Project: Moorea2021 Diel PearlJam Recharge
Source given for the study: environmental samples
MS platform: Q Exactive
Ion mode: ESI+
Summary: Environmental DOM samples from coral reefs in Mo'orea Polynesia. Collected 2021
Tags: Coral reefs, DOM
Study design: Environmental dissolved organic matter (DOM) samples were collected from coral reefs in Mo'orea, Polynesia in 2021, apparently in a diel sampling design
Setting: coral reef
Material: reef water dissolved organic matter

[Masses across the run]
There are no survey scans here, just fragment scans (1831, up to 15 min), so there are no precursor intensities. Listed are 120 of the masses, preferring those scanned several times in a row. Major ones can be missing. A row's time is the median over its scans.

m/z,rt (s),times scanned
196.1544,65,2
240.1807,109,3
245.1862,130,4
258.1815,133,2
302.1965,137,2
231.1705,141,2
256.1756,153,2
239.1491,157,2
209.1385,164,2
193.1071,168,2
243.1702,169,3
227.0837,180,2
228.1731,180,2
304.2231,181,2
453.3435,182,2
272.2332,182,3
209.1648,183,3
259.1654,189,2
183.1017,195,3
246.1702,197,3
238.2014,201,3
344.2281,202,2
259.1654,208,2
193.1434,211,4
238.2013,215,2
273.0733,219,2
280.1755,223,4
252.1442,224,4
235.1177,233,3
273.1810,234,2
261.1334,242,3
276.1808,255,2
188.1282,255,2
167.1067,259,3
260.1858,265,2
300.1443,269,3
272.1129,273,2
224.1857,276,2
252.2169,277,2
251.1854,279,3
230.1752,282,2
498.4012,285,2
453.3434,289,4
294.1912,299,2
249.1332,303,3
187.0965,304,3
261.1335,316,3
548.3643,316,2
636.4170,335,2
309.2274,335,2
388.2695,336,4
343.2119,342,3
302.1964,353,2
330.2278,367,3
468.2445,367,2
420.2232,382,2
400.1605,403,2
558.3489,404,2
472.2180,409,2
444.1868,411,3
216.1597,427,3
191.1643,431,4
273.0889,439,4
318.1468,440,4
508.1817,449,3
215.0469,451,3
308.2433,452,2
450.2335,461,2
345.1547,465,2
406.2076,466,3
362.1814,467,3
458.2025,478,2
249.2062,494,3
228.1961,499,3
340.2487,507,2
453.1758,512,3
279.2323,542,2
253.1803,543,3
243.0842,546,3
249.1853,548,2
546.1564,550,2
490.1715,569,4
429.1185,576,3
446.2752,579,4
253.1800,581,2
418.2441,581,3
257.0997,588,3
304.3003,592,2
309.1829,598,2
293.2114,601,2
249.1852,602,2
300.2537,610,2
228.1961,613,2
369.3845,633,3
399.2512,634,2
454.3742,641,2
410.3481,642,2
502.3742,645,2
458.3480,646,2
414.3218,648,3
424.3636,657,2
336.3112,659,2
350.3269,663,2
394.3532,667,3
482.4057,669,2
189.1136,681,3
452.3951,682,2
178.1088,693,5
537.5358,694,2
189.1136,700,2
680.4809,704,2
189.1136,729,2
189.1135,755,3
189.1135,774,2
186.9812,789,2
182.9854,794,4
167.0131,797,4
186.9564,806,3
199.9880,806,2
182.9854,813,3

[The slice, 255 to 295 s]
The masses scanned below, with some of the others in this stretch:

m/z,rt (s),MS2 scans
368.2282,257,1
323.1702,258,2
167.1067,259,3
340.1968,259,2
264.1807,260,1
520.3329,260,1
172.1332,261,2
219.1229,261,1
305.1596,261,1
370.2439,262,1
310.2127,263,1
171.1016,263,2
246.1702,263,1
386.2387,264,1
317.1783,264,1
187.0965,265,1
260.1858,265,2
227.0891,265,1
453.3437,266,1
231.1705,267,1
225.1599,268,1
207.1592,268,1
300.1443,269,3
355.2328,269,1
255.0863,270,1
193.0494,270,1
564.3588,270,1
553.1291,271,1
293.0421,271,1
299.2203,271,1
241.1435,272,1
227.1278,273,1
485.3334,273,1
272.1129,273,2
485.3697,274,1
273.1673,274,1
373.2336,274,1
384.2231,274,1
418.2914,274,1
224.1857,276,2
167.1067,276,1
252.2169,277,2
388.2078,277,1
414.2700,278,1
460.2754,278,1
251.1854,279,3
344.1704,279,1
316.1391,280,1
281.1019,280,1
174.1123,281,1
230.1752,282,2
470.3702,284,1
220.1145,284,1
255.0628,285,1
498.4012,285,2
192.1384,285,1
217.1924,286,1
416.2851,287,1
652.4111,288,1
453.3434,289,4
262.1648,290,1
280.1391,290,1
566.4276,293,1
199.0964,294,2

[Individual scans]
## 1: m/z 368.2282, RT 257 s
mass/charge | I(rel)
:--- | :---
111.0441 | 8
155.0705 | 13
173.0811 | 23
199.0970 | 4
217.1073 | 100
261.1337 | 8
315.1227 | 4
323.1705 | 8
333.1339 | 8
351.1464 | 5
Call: Ion formula C16H34NO8+; adduct and structure open. Much of the strong signal is not assigned to this ion.

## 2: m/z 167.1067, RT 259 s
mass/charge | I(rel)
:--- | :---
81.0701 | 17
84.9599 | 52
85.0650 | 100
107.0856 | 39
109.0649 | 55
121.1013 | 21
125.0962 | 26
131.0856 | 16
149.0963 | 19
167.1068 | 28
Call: Likely formula C10H14O2 ([M+H]+, ion C10H15O2+).
Assigned peaks: m/z 81.0701 C6H9+ (loss of C4H6O2); m/z 85.0650 C5H9O+ (loss of C5H6O); m/z 107.0856 C8H11+ (loss of C2H4O2); m/z 109.0649 C7H9O+ (loss of C3H6O); m/z 121.1013 C9H13+ (loss of CH2O2); m/z 125.0962 C8H13O+ (loss of C2H2O); m/z 131.0856 C10H11+ (loss of 2 H2O); m/z 149.0963 C10H13O+ (loss of H2O); m/z 167.1068 precursor

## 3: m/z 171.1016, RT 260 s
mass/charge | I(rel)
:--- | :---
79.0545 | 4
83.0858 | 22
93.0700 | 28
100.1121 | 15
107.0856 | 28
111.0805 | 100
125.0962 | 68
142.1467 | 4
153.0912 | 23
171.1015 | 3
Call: Likely formula C9H14O3 ([M+H]+, ion C9H15O3+). Class: Lactones.
Assigned peaks: m/z 79.0545 C6H7+ (loss of C3H8O3); m/z 83.0858 C6H11+ (loss of C3H4O3); m/z 93.0700 C7H9+ (loss of C2H6O3); m/z 107.0856 C8H11+ (loss of CH2O2 + H2O); m/z 111.0805 C7H11O+ (loss of C2H4O2); m/z 125.0962 C8H13O+ (loss of CH2O2); m/z 153.0912 C9H13O2+ (loss of H2O); m/z 171.1015 precursor

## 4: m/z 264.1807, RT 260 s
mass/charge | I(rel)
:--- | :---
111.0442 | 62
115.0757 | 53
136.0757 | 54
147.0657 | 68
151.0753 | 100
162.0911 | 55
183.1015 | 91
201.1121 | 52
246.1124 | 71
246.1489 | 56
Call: Ion formula C12H26NO5+; adduct and structure open. A better scan would help confirm this.
Assigned peaks: m/z 111.0442 C6H7O2+; m/z 115.0757 C6H11O2+; m/z 147.0657 C6H11O4+; m/z 151.0753 C9H11O2+; m/z 162.0911 C10H12NO+; m/z 183.1015 C10H15O3+; m/z 201.1121 C10H17O4+

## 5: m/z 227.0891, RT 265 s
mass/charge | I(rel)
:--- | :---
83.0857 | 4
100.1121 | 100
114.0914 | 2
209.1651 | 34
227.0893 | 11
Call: Ion formula C9H16NaO5+; adduct and structure open. This ion alone may not settle the call. Much of the strong signal is not assigned to this ion.

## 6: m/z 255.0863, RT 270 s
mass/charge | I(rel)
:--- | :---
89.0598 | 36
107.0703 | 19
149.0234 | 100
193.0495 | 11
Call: Tentatively 2-[2-(2-hydroxyethoxy)ethoxycarbonyl]benzoic acid, O=C(O)c1ccccc1C(=O)OCCOCCO (C12H14O6, [M+H]+). Class: Benzene and substituted derivatives.
Structure candidates for C12H14O6 [M+H]+, most likely first: 2-[2-(2-hydroxyethoxy)ethoxycarbonyl]benzoic acid, O=C(O)c1ccccc1C(=O)OCCOCCO: 57%; bis(2-hydroxyethyl) benzene-1,2-dicarboxylate, O=C(OCCO)c1ccccc1C(=O)OCCO: 5%; something else: 38%
Assigned peaks: m/z 89.0598 C4H9O2+; m/z 107.0703 C4H11O3+; m/z 149.0234 C8H5O3+; m/z 193.0495 C10H9O4+ (loss of C2H6O2)

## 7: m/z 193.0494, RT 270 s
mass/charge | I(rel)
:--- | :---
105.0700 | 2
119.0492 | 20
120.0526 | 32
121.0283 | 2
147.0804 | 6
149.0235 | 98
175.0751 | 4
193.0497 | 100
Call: Tentative composition C10H9O4+.
Assigned peaks: m/z 119.0492 C8H7O+ (loss of C2H2O3); m/z 149.0235 C8H5O3+ (loss of C2H4O); m/z 193.0497 precursor

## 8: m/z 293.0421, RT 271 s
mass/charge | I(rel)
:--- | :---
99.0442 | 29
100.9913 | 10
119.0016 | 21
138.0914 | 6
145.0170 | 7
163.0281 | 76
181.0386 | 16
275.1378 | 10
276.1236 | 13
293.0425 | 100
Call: Appears at about the same time as scan 6, and the two masses fit one molecule, C12H14O6, as [M+H]+ there and [M+K]+ here. So this ion is probably C12H14KO6+.

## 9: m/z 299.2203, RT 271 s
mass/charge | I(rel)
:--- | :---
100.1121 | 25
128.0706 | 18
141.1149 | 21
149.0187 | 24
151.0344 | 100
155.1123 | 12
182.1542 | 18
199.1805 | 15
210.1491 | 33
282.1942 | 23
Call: Losses from the precursor: NH3 to 282.1942. Fragments with one fitting formula: 100.1121 C6H14N+.

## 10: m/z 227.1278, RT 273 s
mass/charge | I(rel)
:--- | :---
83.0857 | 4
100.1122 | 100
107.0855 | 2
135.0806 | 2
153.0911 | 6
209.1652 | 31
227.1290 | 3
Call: Ion formula C12H19O4+; adduct and structure open. A better scan would help confirm this. Much of the strong signal is not assigned to this ion.

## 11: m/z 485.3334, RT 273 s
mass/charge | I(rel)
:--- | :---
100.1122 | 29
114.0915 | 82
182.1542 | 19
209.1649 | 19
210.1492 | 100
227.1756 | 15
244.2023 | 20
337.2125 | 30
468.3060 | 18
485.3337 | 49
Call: Likely formula C24H44N4O6 ([M+H]+, ion C24H45N4O6+). Class: Fatty Acyls.
Assigned peaks: m/z 100.1122 C6H14N+; m/z 114.0915 C6H12NO+; m/z 182.1542 C11H20NO+; m/z 209.1649 C12H21N2O+; m/z 210.1492 C12H20NO2+; m/z 227.1756 C12H23N2O2+; m/z 244.2023 C12H26N3O2+; m/z 337.2125 C18H29N2O4+; m/z 468.3060 C24H42N3O6+ (loss of NH3); m/z 485.3337 precursor

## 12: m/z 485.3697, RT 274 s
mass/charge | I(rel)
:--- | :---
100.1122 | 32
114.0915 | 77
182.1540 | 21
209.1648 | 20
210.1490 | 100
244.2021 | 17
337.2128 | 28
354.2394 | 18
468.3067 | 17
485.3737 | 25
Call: Likely formula C25H48N4O5 ([M+H]+, ion C25H49N4O5+). Class: Carboxylic acids and derivatives. A better scan would help confirm this.
Assigned peaks: m/z 100.1122 C6H14N+; m/z 114.0915 C6H12NO+; m/z 182.1540 C11H20NO+; m/z 209.1648 C12H21N2O+; m/z 210.1490 C12H20NO2+; m/z 244.2021 C12H26N3O2+; m/z 354.2394 C18H32N3O4+; m/z 485.3737 precursor

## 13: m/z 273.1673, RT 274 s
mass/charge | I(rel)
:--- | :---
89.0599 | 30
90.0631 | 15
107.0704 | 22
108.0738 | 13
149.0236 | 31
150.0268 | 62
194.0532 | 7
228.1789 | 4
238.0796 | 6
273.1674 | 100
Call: Ion formula C12H26NaO5+; adduct and structure open. This ion alone may not settle the call.

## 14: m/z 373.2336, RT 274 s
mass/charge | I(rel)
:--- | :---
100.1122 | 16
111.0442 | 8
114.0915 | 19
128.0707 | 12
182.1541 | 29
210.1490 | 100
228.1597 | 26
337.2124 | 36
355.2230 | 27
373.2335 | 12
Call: Ion formula C18H33N2O6+; adduct and structure open. Class: Carboxylic acids and derivatives.
Assigned peaks: m/z 100.1122 C6H14N+; m/z 111.0442 C6H7O2+; m/z 114.0915 C6H12NO+; m/z 128.0707 C6H10NO2+; m/z 182.1541 C11H20NO+; m/z 210.1490 C12H20NO2+; m/z 228.1597 C12H22NO3+; m/z 337.2124 C18H29N2O4+ (loss of 2 H2O); m/z 355.2230 C18H31N2O5+ (loss of H2O); m/z 373.2335 precursor

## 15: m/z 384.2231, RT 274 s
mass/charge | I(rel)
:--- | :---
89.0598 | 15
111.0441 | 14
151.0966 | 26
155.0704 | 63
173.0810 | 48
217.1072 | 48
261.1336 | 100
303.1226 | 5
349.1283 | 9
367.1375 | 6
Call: Likely formula C16H30O9 ([M+NH4]+, ion C16H34NO9+).
Assigned peaks: m/z 89.0598 C4H9O2+; m/z 111.0441 C6H7O2+; m/z 151.0966 C6H15O4+; m/z 155.0704 C8H11O3+; m/z 173.0810 C8H13O4+

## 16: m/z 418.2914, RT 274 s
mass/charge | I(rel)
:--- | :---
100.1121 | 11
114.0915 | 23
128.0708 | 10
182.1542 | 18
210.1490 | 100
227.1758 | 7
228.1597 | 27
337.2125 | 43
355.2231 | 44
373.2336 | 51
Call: Tentative composition C20H40N3O6+.
Assigned peaks: m/z 100.1121 C6H14N+; m/z 114.0915 C6H12NO+; m/z 128.0708 C6H10NO2+; m/z 182.1542 C11H20NO+; m/z 210.1490 C12H20NO2+; m/z 227.1758 C12H23N2O2+; m/z 228.1597 C12H22NO3+; m/z 337.2125 C18H29N2O4+; m/z 355.2231 C18H31N2O5+; m/z 373.2336 C18H33N2O6+ (loss of C2H7N)

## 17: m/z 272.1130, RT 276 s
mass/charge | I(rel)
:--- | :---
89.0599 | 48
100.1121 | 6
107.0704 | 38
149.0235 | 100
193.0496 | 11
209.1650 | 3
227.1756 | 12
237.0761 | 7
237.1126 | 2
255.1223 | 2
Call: Appears at about the same time as scan 6, and the two masses fit one molecule, C12H14O6, as [M+H]+ there and [M+NH4]+ here. Tentatively 2-[2-(2-hydroxyethoxy)ethoxycarbonyl]benzoic acid, O=C(O)c1ccccc1C(=O)OCCOCCO (C12H14O6, [M+NH4]+). Class: Benzene and substituted derivatives.
Structure candidates for C12H14O6 [M+NH4]+, most likely first: 2-[2-(2-hydroxyethoxy)ethoxycarbonyl]benzoic acid, O=C(O)c1ccccc1C(=O)OCCOCCO: 65%; something else: 35%
Assigned peaks: m/z 89.0599 C4H9O2+; m/z 107.0704 C4H11O3+; m/z 149.0235 C8H5O3+; m/z 193.0496 C10H9O4+; m/z 237.0761 C12H13O5+ (loss of H2O + NH3)

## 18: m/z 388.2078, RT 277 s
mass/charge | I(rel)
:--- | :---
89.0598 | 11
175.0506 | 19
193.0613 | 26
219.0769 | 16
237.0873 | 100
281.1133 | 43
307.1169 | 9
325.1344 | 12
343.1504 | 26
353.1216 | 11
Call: Losses from the precursor: C2H7N to 343.1504. Fragments with one fitting formula: 89.0598 C4H9O2+.

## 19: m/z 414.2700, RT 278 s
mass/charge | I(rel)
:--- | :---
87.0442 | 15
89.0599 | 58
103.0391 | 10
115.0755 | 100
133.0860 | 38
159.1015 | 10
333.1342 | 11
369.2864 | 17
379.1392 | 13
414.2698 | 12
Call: Likely formula C18H36O9 ([M+NH4]+, ion C18H40NO9+).
Structure candidates for C18H36O9 [M+NH4]+, most likely first: C=COCCOCCOCCOCCOCCOCCOCCOCCO: 27%; something else: 73%
Assigned peaks: m/z 87.0442 C4H7O2+; m/z 89.0599 C4H9O2+; m/z 103.0391 C4H7O3+; m/z 115.0755 C6H11O2+; m/z 133.0860 C6H13O3+; m/z 159.1015 C8H15O3+; m/z 414.2698 precursor

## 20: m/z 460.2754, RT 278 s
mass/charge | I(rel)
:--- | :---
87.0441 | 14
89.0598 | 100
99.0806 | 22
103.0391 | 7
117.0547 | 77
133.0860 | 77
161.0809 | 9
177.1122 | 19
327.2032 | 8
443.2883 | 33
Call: Tentatively COC(=O)COCCOCCOCCOCCOCCOCCOCCOCCO (C19H38O11, [M+NH4]+). Class: Carboxylic acids and derivatives.
Structure candidates for C19H38O11 [M+NH4]+, most likely first: COC(=O)COCCOCCOCCOCCOCCOCCOCCOCCO: 69%; O=C(O)CCOCCOCCOCCOCCOCCOCCOCCOCCO: 5%; something else: 26%
Assigned peaks: m/z 87.0441 C4H7O2+; m/z 89.0598 C4H9O2+; m/z 99.0806 C6H11O+; m/z 103.0391 C4H7O3+; m/z 117.0547 C5H9O3+; m/z 133.0860 C6H13O3+; m/z 161.0809 C7H13O4+; m/z 177.1122 C8H17O4+; m/z 327.2032 C14H31O8+

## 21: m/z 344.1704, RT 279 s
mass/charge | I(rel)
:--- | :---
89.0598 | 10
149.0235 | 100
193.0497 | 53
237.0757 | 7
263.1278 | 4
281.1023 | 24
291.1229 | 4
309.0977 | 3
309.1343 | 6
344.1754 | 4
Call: Likely formula C16H22O7 ([M+NH4]+, ion C16H26NO7+).
Assigned peaks: m/z 89.0598 C4H9O2+; m/z 149.0235 C8H5O3+; m/z 263.1278 C15H19O4+; m/z 281.1023 C14H17O6+; m/z 309.1343 C16H21O6+ (loss of H2O + NH3)

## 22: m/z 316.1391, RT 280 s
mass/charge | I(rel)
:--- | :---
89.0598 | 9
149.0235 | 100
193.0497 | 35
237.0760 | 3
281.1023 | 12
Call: Likely formula C14H18O7 ([M+NH4]+, ion C14H22NO7+). Class: Benzene and substituted derivatives.
Structure candidates for C14H18O7 [M+NH4]+, most likely first: 4-[2-[2-(2-hydroxyethoxy)ethoxy]ethoxycarbonyl]benzoic acid, O=C(O)c1ccc(C(=O)OCCOCCOCCO)cc1: 8%; 2-[2-[2-(2-hydroxyethoxy)ethoxy]ethoxycarbonyl]benzoic acid, O=C(O)c1ccccc1C(=O)OCCOCCOCCO: 7%; O=C(OCCO)c1ccccc1C(=O)OCCOCCO (in silico): 4%; something else: 81%
Assigned peaks: m/z 89.0598 C4H9O2+; m/z 149.0235 C8H5O3+; m/z 281.1023 C14H17O6+ (loss of H2O + NH3)

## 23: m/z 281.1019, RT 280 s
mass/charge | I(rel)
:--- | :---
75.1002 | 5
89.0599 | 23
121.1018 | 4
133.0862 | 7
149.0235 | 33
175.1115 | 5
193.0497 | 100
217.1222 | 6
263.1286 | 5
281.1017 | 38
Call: Elutes with scan 22, and together they fit one molecule, C14H18O7, as [M+NH4]+ there and [M+H-H2O]+ here. So this ion is probably C14H17O6+.
Assigned peaks: m/z 89.0599 C4H9O2+; m/z 121.1018 C9H13+; m/z 133.0862 C6H13O3+; m/z 149.0235 C8H5O3+; m/z 175.1115 C12H15O+; m/z 193.0497 C10H9O4+ (loss of C4H8O2); m/z 281.1017 precursor

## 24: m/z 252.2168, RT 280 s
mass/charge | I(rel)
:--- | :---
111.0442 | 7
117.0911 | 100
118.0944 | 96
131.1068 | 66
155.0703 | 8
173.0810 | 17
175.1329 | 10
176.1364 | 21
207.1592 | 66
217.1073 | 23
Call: Likely formula C12H26O4 ([M+NH4]+, ion C12H30NO4+). Class: Organooxygen compounds.
Assigned peaks: m/z 117.0911 C6H13O2+; m/z 131.1068 C7H15O2+; m/z 175.1329 C9H19O3+; m/z 207.1592 C10H23O4+ (loss of C2H7N)

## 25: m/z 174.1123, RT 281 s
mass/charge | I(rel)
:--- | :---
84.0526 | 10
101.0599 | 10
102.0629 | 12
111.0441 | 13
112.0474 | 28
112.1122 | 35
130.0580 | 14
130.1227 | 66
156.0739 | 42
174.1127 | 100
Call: Ion formula C8H16NO3+; adduct and structure open. A better scan would help confirm this.
Assigned peaks: m/z 101.0599 C5H9O2+ (loss of C3H7NO); m/z 111.0441 C6H7O2+; m/z 112.1122 C7H14N+ (loss of CH2O3); m/z 130.1227 C7H16NO+ (loss of CO2); m/z 174.1127 precursor

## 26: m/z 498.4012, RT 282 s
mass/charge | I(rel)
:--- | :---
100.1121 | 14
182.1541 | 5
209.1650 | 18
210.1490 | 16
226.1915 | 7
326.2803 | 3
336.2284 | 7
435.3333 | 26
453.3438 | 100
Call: Tentative composition C25H56NO8+. The call may need more than this one scan.
Structure candidates for C25H52O8 [M+NH4]+, most likely first: CCCCCCCCCCCOCCOCCOCCOCCOCCOCCOCCO: 35%; something else: 65%
Assigned peaks: m/z 182.1541 C11H20NO+; m/z 210.1490 C12H20NO2+; m/z 435.3333 C23H47O7+; m/z 453.3438 C23H49O8+ (loss of C2H7N)

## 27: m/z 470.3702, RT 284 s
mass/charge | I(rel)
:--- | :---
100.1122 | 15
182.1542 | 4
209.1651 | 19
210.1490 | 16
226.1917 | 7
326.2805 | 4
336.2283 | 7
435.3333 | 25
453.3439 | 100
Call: Tentatively O=C1CCCCC(=O)NCCCCCCNC(=O)CCCCC(=O)NCCCCCCN1 (C24H44N4O4, [M+NH4]+). Class: Lactams.
Structure candidates for C24H44N4O4 [M+NH4]+, most likely first: O=C1CCCCC(=O)NCCCCCCNC(=O)CCCCC(=O)NCCCCCCN1: 68%; something else: 32%
Assigned peaks: m/z 100.1122 C6H14N+; m/z 182.1542 C11H20NO+; m/z 209.1651 C12H21N2O+; m/z 210.1490 C12H20NO2+; m/z 226.1917 C12H24N3O+; m/z 435.3333 C24H43N4O3+ (loss of H2O + NH3); m/z 453.3439 C24H45N4O4+ (loss of NH3)

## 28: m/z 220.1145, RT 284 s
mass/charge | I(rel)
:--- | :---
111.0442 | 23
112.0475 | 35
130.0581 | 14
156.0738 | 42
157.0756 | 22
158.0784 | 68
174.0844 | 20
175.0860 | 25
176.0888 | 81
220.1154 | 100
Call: No confident match or formula.

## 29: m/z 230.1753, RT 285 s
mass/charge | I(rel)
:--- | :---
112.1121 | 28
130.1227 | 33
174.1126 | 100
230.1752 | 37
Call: Likely Icaridin, CCC(C)OC(=O)N1CCCCC1CCO (C12H23NO3, [M+H]+). Class: Piperidines.
Structure candidates for C12H23NO3 [M+H]+, most likely first: Icaridin, CCC(C)OC(=O)N1CCCCC1CCO: 81%; something else: 19%
Assigned peaks: m/z 112.1121 C7H14N+; m/z 130.1227 C7H16NO+ (piece *N1CCCCC1CCO); m/z 174.1126 C8H16NO3+ (piece *OC(=O)N1CCCCC1CCO); m/z 230.1752 precursor

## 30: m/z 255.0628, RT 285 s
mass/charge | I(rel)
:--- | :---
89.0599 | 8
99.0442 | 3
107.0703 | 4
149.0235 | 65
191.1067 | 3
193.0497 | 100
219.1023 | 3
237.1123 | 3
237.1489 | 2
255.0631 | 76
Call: Tentative composition C10H16KO5+. This ion alone may not settle the call.

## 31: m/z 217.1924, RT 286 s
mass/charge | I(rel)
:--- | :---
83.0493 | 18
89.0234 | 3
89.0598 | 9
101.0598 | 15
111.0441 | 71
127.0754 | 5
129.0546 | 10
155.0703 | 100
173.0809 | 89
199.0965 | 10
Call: Fragments with one fitting formula: 89.0598 C4H9O2+.

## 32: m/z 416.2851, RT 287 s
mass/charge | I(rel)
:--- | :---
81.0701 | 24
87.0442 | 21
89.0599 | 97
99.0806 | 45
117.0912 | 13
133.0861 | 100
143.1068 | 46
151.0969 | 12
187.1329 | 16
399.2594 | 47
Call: Likely formula C18H38O9 ([M+NH4]+, ion C18H42NO9+). Class: Organooxygen compounds.
Assigned peaks: m/z 81.0701 C6H9+; m/z 87.0442 C4H7O2+; m/z 89.0599 C4H9O2+; m/z 99.0806 C6H11O+; m/z 117.0912 C6H13O2+; m/z 133.0861 C6H13O3+; m/z 143.1068 C8H15O2+; m/z 151.0969 C6H15O4+; m/z 187.1329 C10H19O3+; m/z 399.2594 C18H39O9+ (loss of NH3)

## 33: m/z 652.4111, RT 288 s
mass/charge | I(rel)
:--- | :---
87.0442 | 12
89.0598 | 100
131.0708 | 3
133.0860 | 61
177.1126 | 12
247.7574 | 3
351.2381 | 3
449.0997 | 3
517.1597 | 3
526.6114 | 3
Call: Likely HO-PEG14-OH, OCCOCCOCCOCCOCCOCCOCCOCCOCCOCCOCCOCCOCCOCCO (C28H58O15, [M+NH4]+). Class: Organooxygen compounds.
Structure candidates for C28H58O15 [M+NH4]+, most likely first: HO-PEG14-OH, OCCOCCOCCOCCOCCOCCOCCOCCOCCOCCOCCOCCOCCOCCO: 85%; something else: 15%
Assigned peaks: m/z 87.0442 C4H7O2+; m/z 89.0598 C4H9O2+ (piece *CCOCCO); m/z 133.0860 C6H13O3+ (piece *CCOCCOCCO); m/z 177.1126 C8H17O4+ (piece *CCOCCOCCOCCO)

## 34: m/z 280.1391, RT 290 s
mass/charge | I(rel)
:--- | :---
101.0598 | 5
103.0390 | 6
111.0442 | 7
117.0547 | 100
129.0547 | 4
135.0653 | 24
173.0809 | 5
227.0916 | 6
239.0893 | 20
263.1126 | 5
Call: Tentative composition C11H22NO7+.
Assigned peaks: m/z 101.0598 C5H9O2+; m/z 103.0390 C4H7O3+; m/z 111.0442 C6H7O2+; m/z 117.0547 C5H9O3+; m/z 135.0653 C5H11O4+; m/z 173.0809 C8H13O4+; m/z 227.0916 C11H15O5+ (loss of 2 H2O + NH3); m/z 263.1126 C11H19O7+ (loss of NH3)

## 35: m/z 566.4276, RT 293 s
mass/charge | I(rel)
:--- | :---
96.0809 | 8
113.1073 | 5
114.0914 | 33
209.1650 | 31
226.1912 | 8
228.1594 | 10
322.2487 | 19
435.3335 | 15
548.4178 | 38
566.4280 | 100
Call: Tentatively O=C1CCCCCNC(=O)CCCCCNC(=O)CCCCCNC(=O)CCCCCNC(=O)CCCCCN1 (C30H55N5O5, [M+H]+).
Structure candidates for C30H55N5O5 [M+H]+, most likely first: O=C1CCCCCNC(=O)CCCCCNC(=O)CCCCCNC(=O)CCCCCNC(=O)CCCCCN1: 58%; something else: 42%
Assigned peaks: m/z 96.0809 C6H10N+; m/z 113.1073 C6H13N2+; m/z 114.0914 C6H12NO+; m/z 209.1650 C12H21N2O+; m/z 226.1912 C12H24N3O+; m/z 228.1594 C12H22NO3+; m/z 322.2487 C18H32N3O2+; m/z 435.3335 C24H43N4O3+; m/z 548.4178 C30H54N5O4+ (loss of H2O); m/z 566.4280 precursor

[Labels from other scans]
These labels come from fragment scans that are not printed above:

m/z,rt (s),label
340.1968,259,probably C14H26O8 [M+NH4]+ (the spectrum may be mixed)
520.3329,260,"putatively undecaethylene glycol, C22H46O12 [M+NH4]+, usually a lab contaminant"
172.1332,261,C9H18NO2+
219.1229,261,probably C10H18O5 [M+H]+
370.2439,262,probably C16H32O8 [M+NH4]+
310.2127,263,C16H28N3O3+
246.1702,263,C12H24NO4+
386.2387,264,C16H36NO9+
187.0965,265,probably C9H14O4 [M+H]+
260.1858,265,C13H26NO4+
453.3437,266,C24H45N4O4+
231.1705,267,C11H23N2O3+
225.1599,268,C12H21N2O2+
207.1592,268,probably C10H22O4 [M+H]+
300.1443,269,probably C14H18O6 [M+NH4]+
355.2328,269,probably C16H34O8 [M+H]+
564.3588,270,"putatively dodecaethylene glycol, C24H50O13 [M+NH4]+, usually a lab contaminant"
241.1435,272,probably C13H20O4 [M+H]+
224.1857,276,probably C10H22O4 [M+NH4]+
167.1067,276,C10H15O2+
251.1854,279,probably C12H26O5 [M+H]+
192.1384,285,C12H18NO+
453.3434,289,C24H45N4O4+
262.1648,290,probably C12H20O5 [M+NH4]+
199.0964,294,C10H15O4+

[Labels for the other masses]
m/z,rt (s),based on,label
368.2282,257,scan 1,probably C16H34NO8+ (the spectrum may be mixed)
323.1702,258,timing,probably [M+H]+ of the molecule that gives 340.1968 (C14H26O8)
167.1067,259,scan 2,probably C10H14O2 [M+H]+
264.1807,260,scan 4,probably C12H26NO5+
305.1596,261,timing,probably [M+H-H2O]+ of the molecule that gives 340.1968 (C14H26O8)
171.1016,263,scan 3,probably C9H14O3 [M+H]+
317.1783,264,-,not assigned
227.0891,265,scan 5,probably C9H16NaO5+ (the spectrum may be mixed)
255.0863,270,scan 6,"tentatively 2-[2-(2-hydroxyethoxy)ethoxycarbonyl]benzoic acid, C12H14O6 [M+H]+, usually a lab contaminant"
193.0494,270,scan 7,tentatively C10H9O4+
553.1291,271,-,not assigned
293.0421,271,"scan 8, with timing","probably [M+K]+ of the molecule that gives 255.0863 (C12H14O6), usually a lab contaminant"
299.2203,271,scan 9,not assigned
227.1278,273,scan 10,probably C12H19O4+ (the spectrum may be mixed)
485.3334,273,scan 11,probably C24H44N4O6 [M+H]+
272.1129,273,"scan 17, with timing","probably [M+NH4]+ of the molecule that gives 255.0863 (C12H14O6), usually a lab contaminant"
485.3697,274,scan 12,probably C25H48N4O5 [M+H]+
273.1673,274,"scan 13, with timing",probably [M+Na]+ of the molecule that gives 251.1854 (C12H26O5)
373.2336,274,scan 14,C18H33N2O6+
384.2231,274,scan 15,probably C16H30O9 [M+NH4]+
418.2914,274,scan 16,tentatively C20H40N3O6+
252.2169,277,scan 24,probably C12H26O4 [M+NH4]+
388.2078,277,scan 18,not assigned
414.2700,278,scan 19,probably C18H36O9 [M+NH4]+
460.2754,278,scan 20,"tentatively COC(=O)COCCOCCOCCOCCOCCOCCOCCOCCO, C19H38O11 [M+NH4]+, usually a lab contaminant"
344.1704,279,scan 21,probably C16H22O7 [M+NH4]+
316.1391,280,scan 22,probably C14H18O7 [M+NH4]+
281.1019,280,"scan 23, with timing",probably [M+H-H2O]+ of the molecule that gives 316.1391 (C14H18O7)
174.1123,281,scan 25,probably C8H16NO3+
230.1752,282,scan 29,"likely Icaridin, C12H23NO3 [M+H]+"
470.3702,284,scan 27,"tentatively O=C1CCCCC(=O)NCCCCCCNC(=O)CCCCC(=O)NCCCCCCN1, C24H44N4O4 [M+NH4]+, usually a lab contaminant"
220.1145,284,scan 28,not assigned
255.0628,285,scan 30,tentatively C10H16KO5+
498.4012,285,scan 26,tentatively C25H56NO8+
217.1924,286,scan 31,not assigned
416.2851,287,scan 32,"probably C18H38O9 [M+NH4]+, in a PEG-type series, so probably a contaminant"
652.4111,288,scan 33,"likely HO-PEG14-OH, C28H58O15 [M+NH4]+, usually a lab contaminant"
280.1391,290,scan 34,tentatively C11H22NO7+
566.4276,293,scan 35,"tentatively O=C1CCCCCNC(=O)CCCCCNC(=O)CCCCCNC(=O)CCCCCNC(=O)CCCCCN1, C30H55N5O5 [M+H]+, usually a lab contaminant"

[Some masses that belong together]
- At 259 s, 3 masses probably come from one molecule, C14H26O8: 340.1968 [M+NH4]+, 323.1702 [M+H]+ and 305.1596 [M+H-H2O]+.
- At 270 s, 3 masses probably come from one molecule, tentatively 2-[2-(2-hydroxyethoxy)ethoxycarbonyl]benzoic acid (C12H14O6), usually a lab contaminant: 255.0863 [M+H]+, 272.1129 [M+NH4]+ and 293.0421 [M+K]+.
- At 279 s, 2 masses probably come from one molecule, C12H26O5: 251.1854 [M+H]+ and 273.1673 [M+Na]+.
- At 280 s, 2 masses probably come from one molecule, C14H18O7: 316.1391 [M+NH4]+ and 281.1019 [M+H-H2O]+.